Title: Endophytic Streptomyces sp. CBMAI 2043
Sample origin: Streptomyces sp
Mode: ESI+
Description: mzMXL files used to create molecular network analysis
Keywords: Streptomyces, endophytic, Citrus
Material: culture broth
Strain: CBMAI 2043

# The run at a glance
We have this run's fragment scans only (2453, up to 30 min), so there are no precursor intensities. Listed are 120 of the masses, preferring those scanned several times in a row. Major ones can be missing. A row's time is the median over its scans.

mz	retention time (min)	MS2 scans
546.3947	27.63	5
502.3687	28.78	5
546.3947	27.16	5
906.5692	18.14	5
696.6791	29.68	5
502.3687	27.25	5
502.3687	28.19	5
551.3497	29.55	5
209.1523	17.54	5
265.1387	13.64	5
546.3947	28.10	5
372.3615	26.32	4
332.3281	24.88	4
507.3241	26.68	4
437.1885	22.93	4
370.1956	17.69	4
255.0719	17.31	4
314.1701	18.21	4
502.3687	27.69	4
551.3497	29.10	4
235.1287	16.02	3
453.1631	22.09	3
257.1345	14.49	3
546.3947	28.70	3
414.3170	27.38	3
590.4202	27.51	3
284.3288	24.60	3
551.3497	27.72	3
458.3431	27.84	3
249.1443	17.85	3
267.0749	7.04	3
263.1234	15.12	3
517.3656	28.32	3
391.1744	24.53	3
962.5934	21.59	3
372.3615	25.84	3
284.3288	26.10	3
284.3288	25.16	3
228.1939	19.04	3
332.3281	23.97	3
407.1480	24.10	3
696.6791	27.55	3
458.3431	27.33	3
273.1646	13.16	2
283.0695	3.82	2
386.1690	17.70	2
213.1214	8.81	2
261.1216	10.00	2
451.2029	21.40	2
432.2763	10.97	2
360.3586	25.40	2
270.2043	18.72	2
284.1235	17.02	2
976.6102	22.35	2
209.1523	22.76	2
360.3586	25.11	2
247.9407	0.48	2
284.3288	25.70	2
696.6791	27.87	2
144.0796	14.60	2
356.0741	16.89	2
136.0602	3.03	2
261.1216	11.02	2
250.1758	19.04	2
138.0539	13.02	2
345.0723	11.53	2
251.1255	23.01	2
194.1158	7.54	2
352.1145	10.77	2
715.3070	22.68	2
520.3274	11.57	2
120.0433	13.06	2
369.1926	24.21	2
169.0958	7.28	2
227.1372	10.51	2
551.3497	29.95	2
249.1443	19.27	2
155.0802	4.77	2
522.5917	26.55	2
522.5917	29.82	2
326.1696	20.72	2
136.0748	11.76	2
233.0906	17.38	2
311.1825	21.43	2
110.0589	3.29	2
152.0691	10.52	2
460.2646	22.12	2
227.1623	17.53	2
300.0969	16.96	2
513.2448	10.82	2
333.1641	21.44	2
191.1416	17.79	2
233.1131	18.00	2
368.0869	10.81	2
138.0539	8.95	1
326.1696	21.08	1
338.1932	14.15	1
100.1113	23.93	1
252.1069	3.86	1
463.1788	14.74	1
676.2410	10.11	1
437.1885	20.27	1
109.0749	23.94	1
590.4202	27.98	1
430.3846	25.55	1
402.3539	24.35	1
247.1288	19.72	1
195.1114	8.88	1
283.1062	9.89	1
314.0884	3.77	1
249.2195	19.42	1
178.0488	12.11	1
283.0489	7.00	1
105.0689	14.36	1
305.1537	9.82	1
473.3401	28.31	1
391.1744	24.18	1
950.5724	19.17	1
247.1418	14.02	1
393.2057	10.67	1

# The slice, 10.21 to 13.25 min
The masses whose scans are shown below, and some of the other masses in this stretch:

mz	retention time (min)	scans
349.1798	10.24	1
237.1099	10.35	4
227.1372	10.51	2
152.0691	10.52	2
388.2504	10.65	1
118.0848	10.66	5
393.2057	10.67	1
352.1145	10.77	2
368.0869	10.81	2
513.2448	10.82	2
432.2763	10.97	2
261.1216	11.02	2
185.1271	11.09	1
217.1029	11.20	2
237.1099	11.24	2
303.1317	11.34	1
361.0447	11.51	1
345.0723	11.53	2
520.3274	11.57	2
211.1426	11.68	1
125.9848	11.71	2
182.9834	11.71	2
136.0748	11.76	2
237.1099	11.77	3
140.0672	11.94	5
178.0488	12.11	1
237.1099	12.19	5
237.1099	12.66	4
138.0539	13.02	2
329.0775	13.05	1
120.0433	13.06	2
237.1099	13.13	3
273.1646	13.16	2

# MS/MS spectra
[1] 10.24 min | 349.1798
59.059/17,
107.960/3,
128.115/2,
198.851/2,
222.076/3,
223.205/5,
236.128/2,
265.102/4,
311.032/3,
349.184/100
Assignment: Best ion formula, uncertain: C14H30NaO8+. This ion alone may not settle the call.

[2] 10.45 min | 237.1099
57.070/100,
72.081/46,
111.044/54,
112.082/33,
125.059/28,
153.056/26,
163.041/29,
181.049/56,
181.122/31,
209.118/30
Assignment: The ion is C13H17O4+. (p = 0.98).
Fragment ions:
57.070 C4H9+
111.044 C6H7O2+
125.059 C7H9O2+
181.049 C9H9O4+
181.122 C11H17O2+
209.118 C12H17O3+
Chance of each structure for C13H16O4 [M+H]+:
COc1cc2c(cc1OC)C(=O)CC(C)(C)O2, p=14%
none of these, p=86%

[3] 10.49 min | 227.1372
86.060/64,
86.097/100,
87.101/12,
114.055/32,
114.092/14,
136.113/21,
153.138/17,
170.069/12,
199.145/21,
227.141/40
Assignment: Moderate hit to cyclo(L-Leu-L-4-Hyp), CC(C)CC1NC(=O)C2CC(O)CN2C1=O; C11H18N2O3 as [M+H]+. The formula is firmer than the structure.
Fragment ions:
86.060 C4H8NO+
86.097 C5H12N+
114.055 C5H8NO2+
114.092 C6H12NO+
136.113 C9H14N+
153.138 C9H17N2+
170.069 C7H10N2O3+•
199.145 C10H19N2O2+
227.141 C11H19N2O3+ precursor

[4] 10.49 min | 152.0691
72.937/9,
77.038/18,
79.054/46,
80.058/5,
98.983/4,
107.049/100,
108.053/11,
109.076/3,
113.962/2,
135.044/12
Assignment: The ion is C8H10NO2+. (p = 1.00).
Fragment ions:
77.038 C6H5+
79.054 C6H7+
107.049 C7H7O+
135.044 C8H7O2+

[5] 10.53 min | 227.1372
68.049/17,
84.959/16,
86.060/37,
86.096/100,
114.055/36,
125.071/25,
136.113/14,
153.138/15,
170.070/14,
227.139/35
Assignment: Likely formula C11H18N2O3 ([M+H]+, ion C11H19N2O3+). (p = 0.94). Class: Carboxylic acids and derivatives.
Fragment ions:
68.049 C4H6N+
86.060 C4H8NO+
86.096 C5H12N+
114.055 C5H8NO2+
125.071 C6H9N2O+
136.113 C9H14N+
227.139 C11H19N2O3+ precursor
Chance of each structure for C11H18N2O3 [M+H]+:
cyclo(L-Leu-L-4-Hyp), CC(C)CC1NC(=O)C2CC(O)CN2C1=O, p=16%
CCC(C)C1NC(=O)C2CC(O)CN2C1=O, p=13%
CC(C)CC1NC(=O)C2C(O)CCN2C1=O, p=10%
CCC(C)C1NC(=O)C2C(O)CCN2C1=O, p=9%
CCC(C)C1NC(=O)C2CCC(O)N2C1=O, p=5%
none of these, p=47%

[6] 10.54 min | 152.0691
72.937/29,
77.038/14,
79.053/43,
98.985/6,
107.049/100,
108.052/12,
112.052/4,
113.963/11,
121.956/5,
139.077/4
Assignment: The ion is C8H10NO2+. (p = 1.00).
Fragment ions:
77.038 C6H5+
79.053 C6H7+
107.049 C7H7O+

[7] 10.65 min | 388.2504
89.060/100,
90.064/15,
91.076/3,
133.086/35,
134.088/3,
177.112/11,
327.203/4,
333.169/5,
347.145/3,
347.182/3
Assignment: [M+NH4]+ of C16H34O9, probably Octaethylene glycol, OCCOCCOCCOCCOCCOCCOCCOCCO. This scan alone may not settle the call. (p = 0.78).
Fragment ions:
89.060 C4H9O2+ (*CCOCCO)
133.086 C6H13O3+ (*CCOCCOCCO)
177.112 C8H17O4+ (*CCOCCOCCOCCO)
327.203 C14H31O8+ (*OCCOCCOCCOCCOCCOCCOCCO)
Chance of each structure for C16H34O9 [M+NH4]+:
Octaethylene glycol, OCCOCCOCCOCCOCCOCCOCCOCCO, p=78%
none of these, p=22%

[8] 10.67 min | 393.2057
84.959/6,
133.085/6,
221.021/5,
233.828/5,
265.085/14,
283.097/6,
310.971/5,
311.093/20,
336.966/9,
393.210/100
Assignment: Comes out with scan 7, and the two masses fit one molecule, C16H34O9, as [M+NH4]+ there and [M+Na]+ here. So this ion is probably C16H34NaO9+.

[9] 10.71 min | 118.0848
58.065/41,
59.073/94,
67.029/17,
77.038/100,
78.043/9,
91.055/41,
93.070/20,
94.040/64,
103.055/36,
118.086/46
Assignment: The ion is C5H12NO2+. This scan alone may not settle the call. Some main peaks are unassigned, so the spectrum may be mixed.

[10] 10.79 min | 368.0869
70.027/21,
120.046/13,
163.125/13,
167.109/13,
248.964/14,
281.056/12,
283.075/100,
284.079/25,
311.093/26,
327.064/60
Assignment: No annotation.

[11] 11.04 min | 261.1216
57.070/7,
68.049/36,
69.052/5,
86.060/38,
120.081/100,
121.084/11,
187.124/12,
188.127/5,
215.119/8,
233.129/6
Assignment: Likely formula C14H16N2O3 ([M+H]+, ion C14H17N2O3+). (p = 0.92).
Fragment ions:
57.070 C4H9+
68.049 C4H6N+
86.060 C4H8NO+
120.081 C8H10N+
187.124 C12H15N2+
215.119 C13H15N2O+
233.129 C13H17N2O2+
Chance of each structure for C14H16N2O3 [M+H]+:
cyclo(Phe-4-Hyp), O=C1C(Cc2ccccc2)N=C(O)C2CC(O)CN12, p=25%
cyclo(-L-Phe-D-6-Hyp), O=C1C(Cc2ccccc2)N=C(O)C2(O)CCCN12, p=21%
3S-hydroxylcyclo(S-Pro-S-Phe), O=C1NC(Cc2ccccc2)C(=O)N2C(O)CCC12, p=15%
none of these, p=39%

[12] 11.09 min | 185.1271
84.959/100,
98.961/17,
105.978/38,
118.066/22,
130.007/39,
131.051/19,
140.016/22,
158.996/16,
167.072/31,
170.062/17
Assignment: Best ion formula, uncertain: C9H17N2O2+. Some main peaks are unassigned, so the spectrum may be mixed.

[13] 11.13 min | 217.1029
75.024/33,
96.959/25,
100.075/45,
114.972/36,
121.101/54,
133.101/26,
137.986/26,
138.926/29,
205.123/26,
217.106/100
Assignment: Low-mass fragments fit 133.101 C10H13+.

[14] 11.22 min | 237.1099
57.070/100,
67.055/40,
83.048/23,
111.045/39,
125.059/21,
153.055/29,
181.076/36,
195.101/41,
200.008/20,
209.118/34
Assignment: The ion is C13H17O4+. (p = 0.98).
Fragment ions:
57.070 C4H9+
83.048 C5H7O+
111.045 C6H7O2+
153.055 C8H9O3+
195.101 C11H15O3+
209.118 C12H17O3+

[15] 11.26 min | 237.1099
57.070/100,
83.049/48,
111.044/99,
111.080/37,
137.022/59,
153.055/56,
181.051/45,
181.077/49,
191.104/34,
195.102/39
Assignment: The ion is C13H17O4+. (p = 0.98).
Fragment ions:
57.070 C4H9+
83.049 C5H7O+
111.044 C6H7O2+
111.080 C7H11O+
153.055 C8H9O3+
195.102 C11H15O3+
Chance of each structure for C13H16O4 [M+H]+:
COc1cc2c(cc1OC)C(=O)CC(C)(C)O2, p=15%
none of these, p=85%

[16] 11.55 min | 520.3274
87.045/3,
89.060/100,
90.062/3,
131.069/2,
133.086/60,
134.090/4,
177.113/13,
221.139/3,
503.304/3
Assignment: C22H46O12, seen as [M+NH4]+; assigned to undecaethylene glycol, OCCOCCOCCOCCOCCOCCOCCOCCOCCOCCOCCO. (p = 0.96).
Fragment ions:
89.060 C4H9O2+ (*CCOCCO)
133.086 C6H13O3+ (*CCOCCOCCO)
177.113 C8H17O4+ (*CCOCCOCCOCCO)
Chance of each structure for C22H46O12 [M+NH4]+:
undecaethylene glycol, OCCOCCOCCOCCOCCOCCOCCOCCOCCOCCOCCO, p=96%
none of these, p=4%

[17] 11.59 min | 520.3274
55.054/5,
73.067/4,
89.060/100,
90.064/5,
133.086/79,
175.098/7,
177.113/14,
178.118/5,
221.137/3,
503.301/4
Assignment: C22H46O12, seen as [M+NH4]+; assigned to undecaethylene glycol, OCCOCCOCCOCCOCCOCCOCCOCCOCCOCCOCCO. (p = 0.94).
Fragment ions:
55.054 C4H7+
89.060 C4H9O2+ (*CCOCCO)
133.086 C6H13O3+ (*CCOCCOCCO)
177.113 C8H17O4+ (*CCOCCOCCOCCO)
Chance of each structure for C22H46O12 [M+NH4]+:
undecaethylene glycol, OCCOCCOCCOCCOCCOCCOCCOCCOCCOCCOCCO, p=94%
none of these, p=6%

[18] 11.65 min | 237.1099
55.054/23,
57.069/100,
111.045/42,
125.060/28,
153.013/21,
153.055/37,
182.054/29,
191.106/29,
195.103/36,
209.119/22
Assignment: The ion is C13H17O4+. (p = 0.98).
Fragment ions:
55.054 C4H7+
57.069 C4H9+
111.045 C6H7O2+
125.060 C7H9O2+
153.055 C8H9O3+
191.106 C12H15O2+
195.103 C11H15O3+

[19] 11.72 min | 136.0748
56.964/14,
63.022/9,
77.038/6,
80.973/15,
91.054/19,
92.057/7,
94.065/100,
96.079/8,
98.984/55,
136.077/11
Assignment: The ion is C8H10NO+. (p = 0.99).
Fragment ions:
63.022 C5H3+
77.038 C6H5+
91.054 C7H7+
94.065 C6H8N+
136.077 C8H10NO+ precursor

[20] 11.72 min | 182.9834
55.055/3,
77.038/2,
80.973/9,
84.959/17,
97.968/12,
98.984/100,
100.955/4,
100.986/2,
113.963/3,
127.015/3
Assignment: Reads as inorganic or metal-containing ion. (p = 0.80)

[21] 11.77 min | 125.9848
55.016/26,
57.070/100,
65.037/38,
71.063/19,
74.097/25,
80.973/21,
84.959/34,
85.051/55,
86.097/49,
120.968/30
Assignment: Unknown.

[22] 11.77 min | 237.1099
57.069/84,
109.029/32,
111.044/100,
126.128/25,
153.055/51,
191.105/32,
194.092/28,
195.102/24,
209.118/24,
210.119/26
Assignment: The ion is C13H17O4+. (p = 0.98).
Fragment ions:
57.069 C4H9+
109.029 C6H5O2+
111.044 C6H7O2+
153.055 C8H9O3+
195.102 C11H15O3+
209.118 C12H17O3+
Chance of each structure for C13H16O4 [M+H]+:
Ethyl vanillin isobutyrate, CCOc1cc(C=O)ccc1OC(=O)C(C)C, p=7%
methyl 2-(2,2-dimethylpropanoyloxy)benzoate, COC(=O)c1ccccc1OC(=O)C(C)(C)C, p=5%
(4-formyl-2-methoxyphenyl) 2-methylbutanoate, CCC(C)C(=O)Oc1ccc(C=O)cc1OC, p=3%
none of these, p=85%

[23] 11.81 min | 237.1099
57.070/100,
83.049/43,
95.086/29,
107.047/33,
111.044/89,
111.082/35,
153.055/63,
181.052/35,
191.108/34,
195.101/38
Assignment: The ion is C13H17O4+. (p = 0.98).
Fragment ions:
57.070 C4H9+
83.049 C5H7O+
95.086 C7H11+
111.044 C6H7O2+
153.055 C8H9O3+
195.101 C11H15O3+
Chance of each structure for C13H16O4 [M+H]+:
COc1cc2c(cc1OC)C(=O)CC(C)(C)O2, p=14%
none of these, p=86%

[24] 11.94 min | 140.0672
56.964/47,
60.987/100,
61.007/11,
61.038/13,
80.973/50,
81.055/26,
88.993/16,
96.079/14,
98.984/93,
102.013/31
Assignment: Mass differences fit CO2 to 96.079.

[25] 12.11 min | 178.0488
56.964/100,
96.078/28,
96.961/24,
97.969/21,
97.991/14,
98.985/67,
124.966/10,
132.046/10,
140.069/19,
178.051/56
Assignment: Probably not a sample metabolite as such: calcium adduct ion, CaC3H12N3O3+. (p = 0.56)

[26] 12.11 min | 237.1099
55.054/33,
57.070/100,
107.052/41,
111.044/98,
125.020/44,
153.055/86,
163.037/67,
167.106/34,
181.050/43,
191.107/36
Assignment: The ion is C13H17O4+. (p = 0.99).
Fragment ions:
55.054 C4H7+
57.070 C4H9+
111.044 C6H7O2+
153.055 C8H9O3+
167.106 C10H15O2+
181.050 C9H9O4+
191.107 C12H15O2+

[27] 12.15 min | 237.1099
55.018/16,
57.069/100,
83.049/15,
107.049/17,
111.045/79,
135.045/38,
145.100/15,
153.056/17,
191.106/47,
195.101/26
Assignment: The ion is C13H17O4+. (p = 0.99).
Fragment ions:
55.018 C3H3O+
57.069 C4H9+
83.049 C5H7O+
107.049 C7H7O+
111.045 C6H7O2+
145.100 C11H13+
153.056 C8H9O3+
195.101 C11H15O3+
Chance of each structure for C13H16O4 [M+H]+:
6-tert-butyl-2,3-dihydro-1,4-benzodioxine-2-carboxylic acid, CC(C)(C)c1ccc2c(c1)OCC(C(=O)O)O2, p=7%
(2-formyl-3-hydroxyphenyl)methyl 2,2-dimethylpropanoate, CC(C)(C)C(=O)OCc1cccc(O)c1C=O, p=4%
none of these, p=89%

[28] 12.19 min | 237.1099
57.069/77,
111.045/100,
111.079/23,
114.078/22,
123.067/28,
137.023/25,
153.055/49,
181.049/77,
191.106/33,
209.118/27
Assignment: The ion is C13H17O4+. (p = 0.93).
Fragment ions:
111.045 C6H7O2+
137.023 C7H5O3+
153.055 C8H9O3+
181.049 C9H9O4+
191.106 C12H15O2+
209.118 C12H17O3+

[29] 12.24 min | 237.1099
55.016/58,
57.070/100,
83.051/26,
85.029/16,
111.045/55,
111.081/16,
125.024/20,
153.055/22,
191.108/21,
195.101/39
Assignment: The ion is C13H17O4+. (p = 0.98).
Fragment ions:
57.070 C4H9+
85.029 C4H5O2+
111.045 C6H7O2+
111.081 C7H11O+
125.024 C6H5O3+
153.055 C8H9O3+
191.108 C12H15O2+
195.101 C11H15O3+

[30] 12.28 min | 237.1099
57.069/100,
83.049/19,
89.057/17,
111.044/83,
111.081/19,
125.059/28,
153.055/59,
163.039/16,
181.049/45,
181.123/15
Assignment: The ion is C13H17O4+. (p = 0.99).
Fragment ions:
57.069 C4H9+
83.049 C5H7O+
111.044 C6H7O2+
111.081 C7H11O+
125.059 C7H9O2+
153.055 C8H9O3+
163.039 C9H7O3+
181.049 C9H9O4+
181.123 C11H17O2+

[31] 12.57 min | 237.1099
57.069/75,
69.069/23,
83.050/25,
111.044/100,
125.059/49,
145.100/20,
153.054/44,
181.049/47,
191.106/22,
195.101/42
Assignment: The ion is C13H17O4+. (p = 0.99).
Fragment ions:
57.069 C4H9+
69.069 C5H9+
83.050 C5H7O+
111.044 C6H7O2+
125.059 C7H9O2+
145.100 C11H13+
153.054 C8H9O3+
181.049 C9H9O4+
191.106 C12H15O2+
195.101 C11H15O3+

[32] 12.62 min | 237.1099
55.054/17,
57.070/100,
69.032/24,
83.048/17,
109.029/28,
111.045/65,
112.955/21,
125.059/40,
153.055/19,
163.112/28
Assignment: The ion is C13H17O4+. (p = 0.98).
Fragment ions:
55.054 C4H7+
57.070 C4H9+
109.029 C6H5O2+
111.045 C6H7O2+
125.059 C7H9O2+
153.055 C8H9O3+
163.112 C11H15O+

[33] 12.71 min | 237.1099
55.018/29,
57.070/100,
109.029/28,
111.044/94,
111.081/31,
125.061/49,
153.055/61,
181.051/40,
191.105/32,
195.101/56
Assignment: The ion is C13H17O4+. (p = 0.98).
Fragment ions:
55.018 C3H3O+
57.070 C4H9+
109.029 C6H5O2+
111.044 C6H7O2+
111.081 C7H11O+
153.055 C8H9O3+
181.051 C9H9O4+
195.101 C11H15O3+
Chance of each structure for C13H16O4 [M+H]+:
COc1cc2c(cc1OC)C(=O)CC(C)(C)O2, p=13%
none of these, p=87%

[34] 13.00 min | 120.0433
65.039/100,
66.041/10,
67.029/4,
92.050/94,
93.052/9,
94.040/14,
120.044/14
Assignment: C7H7NO2, seen as [M+H-H2O]+; assigned to 2-Aminobenzoic acid, Nc1ccccc1C(=O)O. (p = 0.94).
Fragment ions:
65.039 C5H5+
92.050 C6H6N+
120.044 C7H6NO+ precursor
Chance of each structure for C7H7NO2 [M+H-H2O]+:
2-Aminobenzoic acid, Nc1ccccc1C(=O)O, p=94%
none of these, p=6%

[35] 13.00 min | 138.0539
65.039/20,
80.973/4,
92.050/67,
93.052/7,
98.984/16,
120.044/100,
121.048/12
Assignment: Appears at about the same time as scan 34, and together they fit one molecule, C7H7NO2, as [M+H-H2O]+ there and [M+H]+ here. C7H7NO2, seen as [M+H]+. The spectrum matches 2-Aminobenzoic acid, Nc1ccccc1C(=O)O (MSI level 2).
Fragment ions:
65.039 C5H5+
92.050 C6H6N+
120.044 C7H6NO+

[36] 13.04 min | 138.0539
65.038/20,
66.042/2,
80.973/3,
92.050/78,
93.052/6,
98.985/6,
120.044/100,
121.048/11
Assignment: Appears at about the same time as scan 34, and the two masses fit one molecule, C7H7NO2, as [M+H-H2O]+ there and [M+H]+ here. Neutral formula C7H7NO2 ([M+H]+); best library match 2-Aminobenzoic acid, SMILES Nc1ccccc1C(=O)O.
Fragment ions:
65.038 C5H5+
92.050 C6H6N+
120.044 C7H6NO+

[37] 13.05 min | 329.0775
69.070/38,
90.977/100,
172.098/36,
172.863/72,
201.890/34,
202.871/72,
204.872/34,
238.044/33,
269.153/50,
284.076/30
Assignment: Low-mass fragments fit 69.070 C5H9+.

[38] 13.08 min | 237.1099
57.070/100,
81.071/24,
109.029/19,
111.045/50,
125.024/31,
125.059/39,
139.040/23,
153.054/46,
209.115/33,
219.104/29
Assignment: The ion is C13H17O4+. (p = 0.98).
Fragment ions:
57.070 C4H9+
109.029 C6H5O2+
111.045 C6H7O2+
125.024 C6H5O3+
125.059 C7H9O2+
153.054 C8H9O3+
Chance of each structure for C13H16O4 [M+H]+:
COc1cc2c(cc1OC)C(=O)CC(C)(C)O2, p=10%
none of these, p=90%

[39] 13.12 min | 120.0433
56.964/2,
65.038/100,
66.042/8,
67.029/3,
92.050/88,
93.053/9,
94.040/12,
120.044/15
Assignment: The ion is C7H6NO+. (p = 1.00).
Fragment ions:
65.038 C5H5+
92.050 C6H6N+
120.044 C7H6NO+ precursor

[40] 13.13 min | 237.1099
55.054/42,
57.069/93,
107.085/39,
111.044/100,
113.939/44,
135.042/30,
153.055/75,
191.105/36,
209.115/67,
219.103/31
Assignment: The ion is C13H17O4+. (p = 0.98).
Fragment ions:
55.054 C4H7+
57.069 C4H9+
107.085 C8H11+
111.044 C6H7O2+
153.055 C8H9O3+
219.103 C13H15O3+

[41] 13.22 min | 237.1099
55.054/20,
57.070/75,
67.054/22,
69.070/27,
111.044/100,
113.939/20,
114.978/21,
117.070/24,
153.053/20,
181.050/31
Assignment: The ion is C13H17O4+. (p = 0.99).
Fragment ions:
55.054 C4H7+
57.070 C4H9+
67.054 C5H7+
69.070 C5H9+
111.044 C6H7O2+
117.070 C9H9+
181.050 C9H9O4+
Chance of each structure for C13H16O4 [M+H]+:
O=C1CCCC(=O)C1CC1C(=O)CCCC1=O, p=29%
CC(=O)OC1C2COC(O2)C2C3C=CC(C3)C12, p=5%
3-[(5Z)-5-(2-oxooxolan-3-ylidene)pentylidene]oxolan-2-one, O=C1OCCC1=CCCCC=C1CCOC1=O, p=4%
none of these, p=62%

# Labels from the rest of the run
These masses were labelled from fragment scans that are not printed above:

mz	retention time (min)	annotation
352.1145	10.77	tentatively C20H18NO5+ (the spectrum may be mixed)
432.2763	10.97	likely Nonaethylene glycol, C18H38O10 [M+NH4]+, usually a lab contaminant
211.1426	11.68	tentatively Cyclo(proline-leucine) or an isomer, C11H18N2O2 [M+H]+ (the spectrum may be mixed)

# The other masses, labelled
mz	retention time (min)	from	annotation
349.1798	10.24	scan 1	tentatively C14H30NaO8+
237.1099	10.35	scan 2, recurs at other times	C13H17O4+ (perhaps background, or a peak's tail)
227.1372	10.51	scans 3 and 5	tentatively cyclo(L-Leu-L-4-Hyp) or an isomer, C11H18N2O3 [M+H]+
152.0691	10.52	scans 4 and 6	C8H10NO2+
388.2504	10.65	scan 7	likely Octaethylene glycol, C16H34O9 [M+NH4]+, usually a lab contaminant
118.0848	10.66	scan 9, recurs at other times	probably C5H12NO2+ (the spectrum may be mixed) (perhaps background, or a peak's tail)
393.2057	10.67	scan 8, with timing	probably [M+Na]+ of the molecule that gives 388.2504 (likely Octaethylene glycol), usually a lab contaminant
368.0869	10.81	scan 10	no label
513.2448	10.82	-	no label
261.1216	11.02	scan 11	probably C14H16N2O3 [M+H]+
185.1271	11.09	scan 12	tentatively C9H17N2O2+ (the spectrum may be mixed)
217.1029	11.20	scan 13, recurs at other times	no label (perhaps background, or a peak's tail)
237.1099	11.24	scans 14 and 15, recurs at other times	C13H17O4+ (perhaps background, or a peak's tail)
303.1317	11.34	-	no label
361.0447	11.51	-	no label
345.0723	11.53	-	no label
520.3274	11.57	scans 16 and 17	undecaethylene glycol, C22H46O12 [M+NH4]+, usually a lab contaminant
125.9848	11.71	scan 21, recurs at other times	no label (perhaps background, or a peak's tail)
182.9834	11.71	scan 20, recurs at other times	probably an inorganic or metal-containing ion (perhaps background, or a peak's tail)
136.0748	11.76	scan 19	C8H10NO+
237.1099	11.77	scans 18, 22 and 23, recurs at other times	C13H17O4+ (perhaps background, or a peak's tail)
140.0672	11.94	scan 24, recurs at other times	no label (perhaps background, or a peak's tail)
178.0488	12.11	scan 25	probably a calcium adduct ion
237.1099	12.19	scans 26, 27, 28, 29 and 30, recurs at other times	C13H17O4+ (perhaps background, or a peak's tail)
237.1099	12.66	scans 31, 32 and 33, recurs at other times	C13H17O4+ (perhaps background, or a peak's tail)
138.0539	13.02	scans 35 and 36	putatively 2-Aminobenzoic acid, C7H7NO2 [M+H]+
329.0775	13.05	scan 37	no label
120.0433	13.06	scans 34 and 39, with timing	probably [M+H-H2O]+ of the molecule that gives 138.0539 (putatively 2-Aminobenzoic acid)
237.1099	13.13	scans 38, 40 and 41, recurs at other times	C13H17O4+ (perhaps background, or a peak's tail)
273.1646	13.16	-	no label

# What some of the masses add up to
- At 10.65 min, 2 masses probably come from one molecule, likely Octaethylene glycol (C16H34O9), usually a lab contaminant: 388.2504 [M+NH4]+ and 393.2057 [M+Na]+.
- At 13.02 min, 2 masses probably come from one molecule, putatively 2-Aminobenzoic acid (C7H7NO2): 138.0539 [M+H]+ and 120.0433 [M+H-H2O]+.